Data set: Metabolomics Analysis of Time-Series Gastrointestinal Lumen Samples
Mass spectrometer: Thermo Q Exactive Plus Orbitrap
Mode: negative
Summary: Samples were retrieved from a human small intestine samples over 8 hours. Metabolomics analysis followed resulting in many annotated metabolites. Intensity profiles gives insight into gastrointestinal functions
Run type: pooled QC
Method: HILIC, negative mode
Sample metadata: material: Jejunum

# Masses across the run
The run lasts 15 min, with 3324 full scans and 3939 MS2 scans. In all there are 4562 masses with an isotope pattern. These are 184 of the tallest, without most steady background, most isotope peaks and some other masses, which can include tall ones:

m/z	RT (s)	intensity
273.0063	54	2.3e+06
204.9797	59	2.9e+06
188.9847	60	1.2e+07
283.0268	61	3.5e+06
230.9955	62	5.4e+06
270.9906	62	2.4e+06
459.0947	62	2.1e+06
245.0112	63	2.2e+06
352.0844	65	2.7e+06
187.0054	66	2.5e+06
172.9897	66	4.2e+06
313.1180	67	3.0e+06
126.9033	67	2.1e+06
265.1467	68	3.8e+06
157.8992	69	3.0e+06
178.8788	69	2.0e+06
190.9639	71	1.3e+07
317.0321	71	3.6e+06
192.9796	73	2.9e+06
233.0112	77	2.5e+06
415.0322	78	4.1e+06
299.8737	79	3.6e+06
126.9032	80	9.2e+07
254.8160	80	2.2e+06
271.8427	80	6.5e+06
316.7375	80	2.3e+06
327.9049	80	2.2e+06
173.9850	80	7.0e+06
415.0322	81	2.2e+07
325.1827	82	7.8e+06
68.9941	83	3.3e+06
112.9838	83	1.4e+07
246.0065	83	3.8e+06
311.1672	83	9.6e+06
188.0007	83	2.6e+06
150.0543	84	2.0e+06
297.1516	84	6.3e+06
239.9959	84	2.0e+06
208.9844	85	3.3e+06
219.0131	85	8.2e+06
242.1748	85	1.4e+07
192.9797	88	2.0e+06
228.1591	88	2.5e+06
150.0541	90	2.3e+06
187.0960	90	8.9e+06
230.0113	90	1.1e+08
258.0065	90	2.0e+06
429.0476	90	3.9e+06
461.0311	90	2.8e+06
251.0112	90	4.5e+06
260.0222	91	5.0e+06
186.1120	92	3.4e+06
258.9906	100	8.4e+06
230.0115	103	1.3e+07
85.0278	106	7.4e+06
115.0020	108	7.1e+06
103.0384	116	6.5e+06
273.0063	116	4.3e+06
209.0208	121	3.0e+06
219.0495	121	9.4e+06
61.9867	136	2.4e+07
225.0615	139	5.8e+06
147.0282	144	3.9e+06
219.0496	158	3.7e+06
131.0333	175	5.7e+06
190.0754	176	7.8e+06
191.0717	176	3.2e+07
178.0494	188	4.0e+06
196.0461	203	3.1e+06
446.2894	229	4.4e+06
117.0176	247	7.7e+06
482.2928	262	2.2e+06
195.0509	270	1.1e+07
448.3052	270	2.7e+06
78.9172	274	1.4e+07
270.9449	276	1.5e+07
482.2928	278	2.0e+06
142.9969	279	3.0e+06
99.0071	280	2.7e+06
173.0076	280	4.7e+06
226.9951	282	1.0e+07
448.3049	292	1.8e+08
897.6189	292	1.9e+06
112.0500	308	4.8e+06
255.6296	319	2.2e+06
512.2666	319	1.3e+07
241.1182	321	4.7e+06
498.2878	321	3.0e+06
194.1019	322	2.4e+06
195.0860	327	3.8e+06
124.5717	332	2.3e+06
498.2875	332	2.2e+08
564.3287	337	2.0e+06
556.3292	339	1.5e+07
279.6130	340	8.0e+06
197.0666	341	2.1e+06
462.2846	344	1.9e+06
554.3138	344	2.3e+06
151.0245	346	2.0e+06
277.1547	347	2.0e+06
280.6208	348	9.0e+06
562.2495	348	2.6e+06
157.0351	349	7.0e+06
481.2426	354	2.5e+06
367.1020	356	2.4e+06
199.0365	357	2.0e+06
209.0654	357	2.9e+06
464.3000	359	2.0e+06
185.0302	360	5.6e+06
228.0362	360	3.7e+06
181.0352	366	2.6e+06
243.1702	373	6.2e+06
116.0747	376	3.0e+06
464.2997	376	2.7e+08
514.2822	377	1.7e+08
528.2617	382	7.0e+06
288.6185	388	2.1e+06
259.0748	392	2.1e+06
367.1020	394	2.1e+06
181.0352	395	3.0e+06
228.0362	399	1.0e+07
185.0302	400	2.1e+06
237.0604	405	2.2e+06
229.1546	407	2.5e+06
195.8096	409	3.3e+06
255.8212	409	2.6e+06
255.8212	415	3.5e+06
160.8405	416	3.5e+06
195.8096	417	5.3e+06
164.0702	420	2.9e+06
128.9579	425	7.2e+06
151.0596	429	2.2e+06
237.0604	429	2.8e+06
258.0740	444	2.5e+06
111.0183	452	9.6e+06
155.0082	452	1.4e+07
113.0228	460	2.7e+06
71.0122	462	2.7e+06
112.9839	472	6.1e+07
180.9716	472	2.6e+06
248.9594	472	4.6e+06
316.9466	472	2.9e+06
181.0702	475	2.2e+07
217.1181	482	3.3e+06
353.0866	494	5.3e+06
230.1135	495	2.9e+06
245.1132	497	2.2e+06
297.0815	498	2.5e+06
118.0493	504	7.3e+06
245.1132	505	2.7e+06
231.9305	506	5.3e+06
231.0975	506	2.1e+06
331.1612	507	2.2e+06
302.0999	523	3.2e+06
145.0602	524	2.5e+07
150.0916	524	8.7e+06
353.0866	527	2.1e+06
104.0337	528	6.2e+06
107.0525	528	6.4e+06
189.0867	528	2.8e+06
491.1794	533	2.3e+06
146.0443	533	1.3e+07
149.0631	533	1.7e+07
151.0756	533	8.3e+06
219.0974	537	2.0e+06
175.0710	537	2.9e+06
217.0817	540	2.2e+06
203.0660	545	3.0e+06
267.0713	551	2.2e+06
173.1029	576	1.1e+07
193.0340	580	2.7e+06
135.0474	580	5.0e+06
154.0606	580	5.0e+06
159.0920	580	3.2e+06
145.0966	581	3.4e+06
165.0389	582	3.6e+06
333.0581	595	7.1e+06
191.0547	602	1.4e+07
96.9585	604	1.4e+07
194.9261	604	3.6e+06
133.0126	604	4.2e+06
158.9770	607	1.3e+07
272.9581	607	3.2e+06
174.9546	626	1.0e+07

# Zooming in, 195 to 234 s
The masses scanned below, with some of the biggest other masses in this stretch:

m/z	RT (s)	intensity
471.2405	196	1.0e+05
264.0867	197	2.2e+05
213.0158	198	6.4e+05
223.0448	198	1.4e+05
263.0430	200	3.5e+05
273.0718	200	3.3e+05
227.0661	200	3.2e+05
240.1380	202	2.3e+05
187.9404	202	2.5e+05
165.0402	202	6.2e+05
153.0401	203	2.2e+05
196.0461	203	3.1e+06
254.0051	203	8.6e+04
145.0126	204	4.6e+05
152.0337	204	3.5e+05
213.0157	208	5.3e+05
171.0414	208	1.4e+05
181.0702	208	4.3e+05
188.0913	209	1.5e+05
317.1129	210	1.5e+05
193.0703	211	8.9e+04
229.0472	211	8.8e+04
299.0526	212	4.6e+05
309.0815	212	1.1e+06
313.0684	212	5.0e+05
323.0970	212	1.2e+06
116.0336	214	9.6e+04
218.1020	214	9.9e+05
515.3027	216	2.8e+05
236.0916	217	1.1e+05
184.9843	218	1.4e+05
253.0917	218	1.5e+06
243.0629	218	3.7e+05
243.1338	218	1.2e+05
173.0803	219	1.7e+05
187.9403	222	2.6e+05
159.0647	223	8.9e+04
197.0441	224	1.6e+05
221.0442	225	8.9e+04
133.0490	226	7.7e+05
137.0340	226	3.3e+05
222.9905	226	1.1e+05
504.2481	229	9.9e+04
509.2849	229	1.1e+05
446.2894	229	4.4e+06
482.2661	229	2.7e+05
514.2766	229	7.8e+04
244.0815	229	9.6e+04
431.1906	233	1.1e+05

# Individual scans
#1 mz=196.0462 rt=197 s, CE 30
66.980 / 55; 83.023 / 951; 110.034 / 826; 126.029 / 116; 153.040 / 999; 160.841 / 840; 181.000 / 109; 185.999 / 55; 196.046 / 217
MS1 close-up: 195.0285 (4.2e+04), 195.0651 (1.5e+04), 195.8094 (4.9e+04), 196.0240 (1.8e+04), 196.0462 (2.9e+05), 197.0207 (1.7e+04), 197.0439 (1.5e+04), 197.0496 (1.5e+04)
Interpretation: Losses from the precursor: HNCO to 153.040. By mass alone: 83.023 C3H3N2O-.

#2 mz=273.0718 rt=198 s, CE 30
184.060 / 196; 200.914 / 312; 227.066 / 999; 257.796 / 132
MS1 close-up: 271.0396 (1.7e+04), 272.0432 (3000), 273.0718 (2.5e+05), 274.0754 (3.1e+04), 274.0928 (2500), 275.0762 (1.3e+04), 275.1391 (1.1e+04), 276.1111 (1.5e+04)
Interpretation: Tentative composition C10H13N2O7-. (p = 0.61).
Peaks:
- m/z 184.060 C8H10NO4- (C2H3NO3 lost)
- m/z 227.066 C9H11N2O5- (CH2O2 lost)

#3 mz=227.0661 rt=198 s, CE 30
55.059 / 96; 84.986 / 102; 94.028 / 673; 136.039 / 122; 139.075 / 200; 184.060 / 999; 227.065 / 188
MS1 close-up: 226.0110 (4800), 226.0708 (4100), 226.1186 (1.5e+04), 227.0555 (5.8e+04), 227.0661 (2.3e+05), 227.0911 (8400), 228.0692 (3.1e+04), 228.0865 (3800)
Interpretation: Elutes with scan 2, and the two masses fit one molecule, C9H12N2O5, as [M+HCOO]- there and [M-H]- here. Best structure, with high confidence: deoxyuridine, O=c1ccn(C2CC(O)C(CO)O2)c(=O)[nH]1 (C9H12N2O5, [M-H]-). (p = 0.90). Likely class: Pyrimidine nucleosides.
Ranked candidates for C9H12N2O5 [M-H]-:
- deoxyuridine, O=c1ccn(C2CC(O)C(CO)O2)c(=O)[nH]1 90%
- none of these 10%
Peaks:
- m/z 94.028 C5H4NO- (C4H7NO4 lost)
- m/z 136.039 C7H6NO2- (C2H5NO3 lost)
- m/z 139.075 C8H11O2- (CN2O3 lost)
- m/z 184.060 C8H10NO4- (HNCO lost)
- m/z 227.065 C9H11N2O5- precursor

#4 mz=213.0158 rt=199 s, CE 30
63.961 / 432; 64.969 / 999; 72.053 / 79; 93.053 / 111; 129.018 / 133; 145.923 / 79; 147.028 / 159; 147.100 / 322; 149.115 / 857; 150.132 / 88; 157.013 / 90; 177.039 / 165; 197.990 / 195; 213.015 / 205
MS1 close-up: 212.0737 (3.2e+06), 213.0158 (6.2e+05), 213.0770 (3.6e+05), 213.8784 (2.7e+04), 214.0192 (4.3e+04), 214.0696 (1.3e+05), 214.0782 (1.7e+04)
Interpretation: Ion formula C6H10ClO6-; adduct and structure open. This scan alone may not settle the call.

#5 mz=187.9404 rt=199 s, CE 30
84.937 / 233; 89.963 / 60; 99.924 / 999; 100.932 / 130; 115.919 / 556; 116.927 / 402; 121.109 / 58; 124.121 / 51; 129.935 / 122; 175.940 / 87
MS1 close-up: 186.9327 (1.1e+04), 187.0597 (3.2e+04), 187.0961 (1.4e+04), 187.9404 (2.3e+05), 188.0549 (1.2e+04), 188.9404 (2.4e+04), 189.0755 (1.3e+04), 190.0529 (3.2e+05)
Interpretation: Likely inorganic or metal-containing ion. (p = 0.80)

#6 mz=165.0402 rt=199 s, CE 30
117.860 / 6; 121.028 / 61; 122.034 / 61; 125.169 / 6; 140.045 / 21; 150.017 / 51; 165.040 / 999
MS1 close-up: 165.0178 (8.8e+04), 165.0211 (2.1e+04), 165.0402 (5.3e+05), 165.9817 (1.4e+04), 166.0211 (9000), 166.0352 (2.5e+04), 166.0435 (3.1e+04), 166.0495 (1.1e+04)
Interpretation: Ion C6H5N4O2-, likely [M-H]- of C6H6N4O2; structure open. (p = 0.90).
Ranked candidates for C6H6N4O2 [M-H]-:
- 7-methylxanthine, Cn1cnc2nc(O)nc(O)c21 27%
- 3-Methylxanthine, Cn1c(=O)[nH]c(=O)c2[nH]cnc21 4%
- none of these 69%
Peaks:
- m/z 122.034 C5H4N3O- (HNCO lost)
- m/z 165.040 C6H5N4O2- precursor

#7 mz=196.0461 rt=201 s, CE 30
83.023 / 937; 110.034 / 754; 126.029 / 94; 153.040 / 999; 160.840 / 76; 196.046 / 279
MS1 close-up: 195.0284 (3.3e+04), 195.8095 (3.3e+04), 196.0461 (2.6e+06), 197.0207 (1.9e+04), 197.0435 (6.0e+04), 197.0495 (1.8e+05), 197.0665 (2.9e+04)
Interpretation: Losses from the precursor: HNCO to 153.040. Formula candidates: C6H6N5O3-, score 0.87. If right, neutral C6H7N5O3, [M-H]-. If C6H6N5O3-: peaks explained: 153.040 C5H5N4O2-, 126.029 C4H4N3O2-, 110.034 C4H4N3O-, 83.023 C3H3N2O-.

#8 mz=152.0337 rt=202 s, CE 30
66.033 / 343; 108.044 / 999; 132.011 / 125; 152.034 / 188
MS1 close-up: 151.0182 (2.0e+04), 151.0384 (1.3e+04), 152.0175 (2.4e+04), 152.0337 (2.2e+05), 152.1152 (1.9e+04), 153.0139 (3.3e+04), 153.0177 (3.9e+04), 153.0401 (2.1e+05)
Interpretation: Ion C7H6NO3-, likely [M-H]- of C7H7NO3; structure open. (p = 0.90).
Ranked candidates for C7H7NO3 [M-H]-:
- 4-aminosalicylic acid, Nc1ccc(C(=O)O)c(O)c1 14%
- 3-amino-5-hydroxybenzoic acid, Nc1cc(O)cc(C(=O)O)c1 9%
- 5-acetyl-1H-pyrrole-3-carboxylic acid, CC(=O)c1cc(C(=O)O)c[nH]1 7%
- 7-oxo-1-azabicyclo[3.2.0]hept-2-ene-2-carboxylic acid, O=C(O)C1=CCC2CC(=O)N12 4%
- CC(=O)c1c[nH]cc1C(=O)O (in silico) 3%
- none of these 63%
Peaks:
- m/z 66.033 C4H4N- (C3H2O3 lost)
- m/z 108.044 C6H6NO- (CO2 lost)
- m/z 152.034 C7H6NO3- precursor

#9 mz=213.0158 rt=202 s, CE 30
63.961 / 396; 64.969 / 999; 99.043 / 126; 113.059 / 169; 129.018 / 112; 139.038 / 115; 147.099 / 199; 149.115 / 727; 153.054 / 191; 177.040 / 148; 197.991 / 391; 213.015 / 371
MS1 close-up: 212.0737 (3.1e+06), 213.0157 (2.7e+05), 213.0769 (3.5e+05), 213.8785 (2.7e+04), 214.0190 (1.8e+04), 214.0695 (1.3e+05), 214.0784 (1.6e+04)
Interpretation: Ion formula C6H10ClO6-; adduct and structure open. This scan alone may not settle the call. The spectrum may be mixed.

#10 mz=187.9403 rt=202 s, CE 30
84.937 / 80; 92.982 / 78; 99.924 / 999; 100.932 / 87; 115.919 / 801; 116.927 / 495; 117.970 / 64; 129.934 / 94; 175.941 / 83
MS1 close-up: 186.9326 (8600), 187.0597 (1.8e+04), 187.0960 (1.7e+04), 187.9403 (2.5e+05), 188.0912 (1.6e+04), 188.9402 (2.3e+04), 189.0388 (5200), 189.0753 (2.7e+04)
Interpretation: Likely inorganic or metal-containing ion. (p = 0.80)

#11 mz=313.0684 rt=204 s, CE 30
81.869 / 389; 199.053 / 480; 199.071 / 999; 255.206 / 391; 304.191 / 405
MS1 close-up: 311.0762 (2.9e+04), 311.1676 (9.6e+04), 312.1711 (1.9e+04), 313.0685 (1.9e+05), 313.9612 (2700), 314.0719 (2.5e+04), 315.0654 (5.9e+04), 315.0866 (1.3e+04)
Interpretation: Tentative composition C11H18ClO8-. Another ion of the same compound would help confirm this.

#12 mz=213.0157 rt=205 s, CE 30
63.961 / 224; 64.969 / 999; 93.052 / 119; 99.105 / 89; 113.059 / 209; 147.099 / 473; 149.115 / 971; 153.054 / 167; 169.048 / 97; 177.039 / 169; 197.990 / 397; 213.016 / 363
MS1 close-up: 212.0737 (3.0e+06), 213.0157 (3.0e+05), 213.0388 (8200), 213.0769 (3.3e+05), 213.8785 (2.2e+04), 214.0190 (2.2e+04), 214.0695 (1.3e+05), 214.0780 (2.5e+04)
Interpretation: Ion formula C6H10ClO6-; adduct and structure open. This scan alone may not settle the call. The spectrum may be mixed.

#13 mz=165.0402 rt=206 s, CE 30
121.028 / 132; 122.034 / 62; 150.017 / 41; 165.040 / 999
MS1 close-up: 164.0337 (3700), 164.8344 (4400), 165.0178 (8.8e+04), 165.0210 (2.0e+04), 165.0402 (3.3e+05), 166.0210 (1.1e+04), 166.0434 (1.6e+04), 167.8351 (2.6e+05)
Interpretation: Ion C6H5N4O2-, likely [M-H]- of C6H6N4O2; structure open. (p = 0.90).
Ranked candidates for C6H6N4O2 [M-H]-:
- 7-methylxanthine, Cn1cnc2nc(O)nc(O)c21 27%
- 3-Methylxanthine, Cn1c(=O)[nH]c(=O)c2[nH]cnc21 4%
- none of these 69%
Peaks:
- m/z 122.034 C5H4N3O- (HNCO lost)
- m/z 165.040 C6H5N4O2- precursor

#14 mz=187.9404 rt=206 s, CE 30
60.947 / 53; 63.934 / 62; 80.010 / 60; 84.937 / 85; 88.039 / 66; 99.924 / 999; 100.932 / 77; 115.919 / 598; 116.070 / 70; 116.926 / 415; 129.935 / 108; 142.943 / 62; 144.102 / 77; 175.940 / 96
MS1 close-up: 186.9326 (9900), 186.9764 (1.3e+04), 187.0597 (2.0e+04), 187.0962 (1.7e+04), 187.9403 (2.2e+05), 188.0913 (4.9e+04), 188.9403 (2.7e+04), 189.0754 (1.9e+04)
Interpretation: Likely inorganic or metal-containing ion. (p = 0.80)

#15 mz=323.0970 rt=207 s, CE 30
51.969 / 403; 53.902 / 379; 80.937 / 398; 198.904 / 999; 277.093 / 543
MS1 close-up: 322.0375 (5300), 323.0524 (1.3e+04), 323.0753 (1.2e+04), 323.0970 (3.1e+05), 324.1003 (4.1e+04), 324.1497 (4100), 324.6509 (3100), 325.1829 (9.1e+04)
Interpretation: Ion formula C12H19O10-; adduct and structure open. This scan alone may not settle the call. Some main peaks are unassigned, so the spectrum may be mixed.

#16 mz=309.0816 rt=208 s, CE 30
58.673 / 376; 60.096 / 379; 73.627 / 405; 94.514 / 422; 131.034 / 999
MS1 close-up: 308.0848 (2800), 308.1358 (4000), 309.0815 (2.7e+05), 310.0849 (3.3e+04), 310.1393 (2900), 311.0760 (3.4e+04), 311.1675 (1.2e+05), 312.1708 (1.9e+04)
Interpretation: Appears at about the same time as scan 15, and together they fit one molecule, C10H16O8, as [M+CH3COO]- there and [M+HCOO]- here. So this ion is probably C11H17O10-.

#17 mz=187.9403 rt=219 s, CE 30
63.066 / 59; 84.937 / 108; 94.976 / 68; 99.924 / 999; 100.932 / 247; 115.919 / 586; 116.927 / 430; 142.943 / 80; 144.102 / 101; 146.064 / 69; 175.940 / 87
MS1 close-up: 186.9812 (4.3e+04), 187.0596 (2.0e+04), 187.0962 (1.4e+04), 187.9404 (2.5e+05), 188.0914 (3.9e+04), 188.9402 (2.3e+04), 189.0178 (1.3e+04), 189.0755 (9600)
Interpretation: Likely inorganic or metal-containing ion. (p = 0.80)

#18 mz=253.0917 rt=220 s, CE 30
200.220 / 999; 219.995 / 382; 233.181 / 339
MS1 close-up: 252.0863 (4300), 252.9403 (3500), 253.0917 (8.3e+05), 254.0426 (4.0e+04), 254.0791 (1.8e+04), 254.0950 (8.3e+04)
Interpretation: Tentative composition C9H17O8-. Some main peaks are unassigned, so the spectrum may be mixed.

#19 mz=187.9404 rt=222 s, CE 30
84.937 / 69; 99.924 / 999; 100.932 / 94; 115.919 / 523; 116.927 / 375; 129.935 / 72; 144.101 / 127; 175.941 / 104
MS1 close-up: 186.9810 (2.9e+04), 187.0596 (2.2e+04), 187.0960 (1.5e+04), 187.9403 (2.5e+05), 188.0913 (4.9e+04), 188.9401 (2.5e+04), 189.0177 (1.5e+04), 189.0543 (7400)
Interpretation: Likely inorganic or metal-containing ion. (p = 0.80)

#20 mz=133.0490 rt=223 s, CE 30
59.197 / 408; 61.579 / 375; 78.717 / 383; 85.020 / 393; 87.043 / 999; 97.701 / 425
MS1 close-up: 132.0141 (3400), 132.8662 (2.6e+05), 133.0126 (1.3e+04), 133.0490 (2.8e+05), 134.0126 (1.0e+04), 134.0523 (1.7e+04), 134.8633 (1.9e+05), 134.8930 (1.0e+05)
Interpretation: Tentative composition C5H9O4-. This scan alone may not settle the call. The spectrum may be mixed.

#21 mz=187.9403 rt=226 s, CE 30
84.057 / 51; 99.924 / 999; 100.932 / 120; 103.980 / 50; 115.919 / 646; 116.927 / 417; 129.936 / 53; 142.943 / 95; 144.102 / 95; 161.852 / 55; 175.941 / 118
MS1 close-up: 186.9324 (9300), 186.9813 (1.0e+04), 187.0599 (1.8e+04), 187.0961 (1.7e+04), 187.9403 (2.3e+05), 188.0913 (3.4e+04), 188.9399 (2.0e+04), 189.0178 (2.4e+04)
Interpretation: Likely inorganic or metal-containing ion. (p = 0.80)

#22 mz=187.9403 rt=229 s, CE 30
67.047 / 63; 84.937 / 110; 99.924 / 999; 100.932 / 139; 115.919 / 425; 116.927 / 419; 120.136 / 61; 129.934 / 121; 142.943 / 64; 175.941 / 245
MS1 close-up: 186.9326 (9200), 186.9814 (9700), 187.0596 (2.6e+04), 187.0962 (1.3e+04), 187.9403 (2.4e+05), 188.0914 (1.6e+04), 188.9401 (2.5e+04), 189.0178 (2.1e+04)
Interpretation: Likely inorganic or metal-containing ion. (p = 0.80)

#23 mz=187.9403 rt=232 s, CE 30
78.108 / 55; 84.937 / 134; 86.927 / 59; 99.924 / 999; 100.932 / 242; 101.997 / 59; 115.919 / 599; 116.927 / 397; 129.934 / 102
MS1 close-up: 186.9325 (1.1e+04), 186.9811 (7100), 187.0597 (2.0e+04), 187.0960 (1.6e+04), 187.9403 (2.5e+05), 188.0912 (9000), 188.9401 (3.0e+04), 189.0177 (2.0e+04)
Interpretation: Likely inorganic or metal-containing ion. (p = 0.80)

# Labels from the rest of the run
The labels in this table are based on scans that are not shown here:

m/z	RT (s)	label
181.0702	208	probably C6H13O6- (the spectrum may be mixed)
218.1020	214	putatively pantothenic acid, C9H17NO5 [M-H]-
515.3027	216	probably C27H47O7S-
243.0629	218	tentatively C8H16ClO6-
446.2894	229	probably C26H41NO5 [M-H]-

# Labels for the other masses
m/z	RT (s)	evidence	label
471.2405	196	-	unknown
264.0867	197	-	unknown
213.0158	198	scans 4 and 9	probably C6H10ClO6-
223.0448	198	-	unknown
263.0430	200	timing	probably [M+Cl]- of the molecule that gives 227.0661 (deoxyuridine)
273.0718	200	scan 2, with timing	probably [M+HCOO]- of the molecule that gives 227.0661 (deoxyuridine)
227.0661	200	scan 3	deoxyuridine, C9H12N2O5 [M-H]-
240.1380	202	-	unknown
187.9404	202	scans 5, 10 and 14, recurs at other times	probably an inorganic or metal-containing ion (perhaps background, or a peak's tail)
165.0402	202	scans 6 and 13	probably C6H6N4O2 [M-H]-
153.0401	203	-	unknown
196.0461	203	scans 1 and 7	unknown
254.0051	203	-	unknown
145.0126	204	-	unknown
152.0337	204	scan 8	probably C7H7NO3 [M-H]-
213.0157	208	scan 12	probably C6H10ClO6- (the spectrum may be mixed)
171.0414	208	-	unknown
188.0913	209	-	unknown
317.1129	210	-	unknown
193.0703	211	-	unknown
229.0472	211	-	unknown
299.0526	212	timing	probably [M+Cl]- of the molecule that gives 323.0970 (C10H16O8)
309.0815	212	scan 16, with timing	probably [M+HCOO]- of the molecule that gives 323.0970 (C10H16O8)
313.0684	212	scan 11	tentatively C11H18ClO8-
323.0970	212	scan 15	probably C12H19O10- (the spectrum may be mixed), which with 309.0815 and 299.0526 fits [M+CH3COO]- of C10H16O8
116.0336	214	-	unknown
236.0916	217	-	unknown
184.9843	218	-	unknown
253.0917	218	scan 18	tentatively C9H17O8- (the spectrum may be mixed)
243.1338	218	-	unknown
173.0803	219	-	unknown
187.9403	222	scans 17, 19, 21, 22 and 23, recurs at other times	probably an inorganic or metal-containing ion (perhaps background, or a peak's tail)
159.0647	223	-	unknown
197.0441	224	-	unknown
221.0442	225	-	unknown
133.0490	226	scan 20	tentatively C5H9O4- (the spectrum may be mixed)
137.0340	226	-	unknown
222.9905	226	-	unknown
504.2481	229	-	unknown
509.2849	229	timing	probably [M+NO3]- of the molecule that gives 446.2894 (C26H41NO5)
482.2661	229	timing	probably [M+Cl]- of the molecule that gives 446.2894 (C26H41NO5)
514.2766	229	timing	probably [M-H+HCOONa]- of the molecule that gives 446.2894 (C26H41NO5)
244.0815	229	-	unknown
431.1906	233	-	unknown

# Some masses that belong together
- At 200 s, 3 masses probably come from one molecule, deoxyuridine (C9H12N2O5): 227.0661 [M-H]-, 273.0718 [M+HCOO]- and 263.0430 [M+Cl]-.
- At 212 s, 3 masses probably come from one molecule, C10H16O8: 323.0970 [M+CH3COO]-, 309.0815 [M+HCOO]- and 299.0526 [M+Cl]-.
- At 229 s, 4 masses probably come from one molecule, C26H41NO5: 446.2894 [M-H]-, 482.2661 [M+Cl]-, 509.2849 [M+NO3]- and 514.2766 [M-H+HCOONa]-.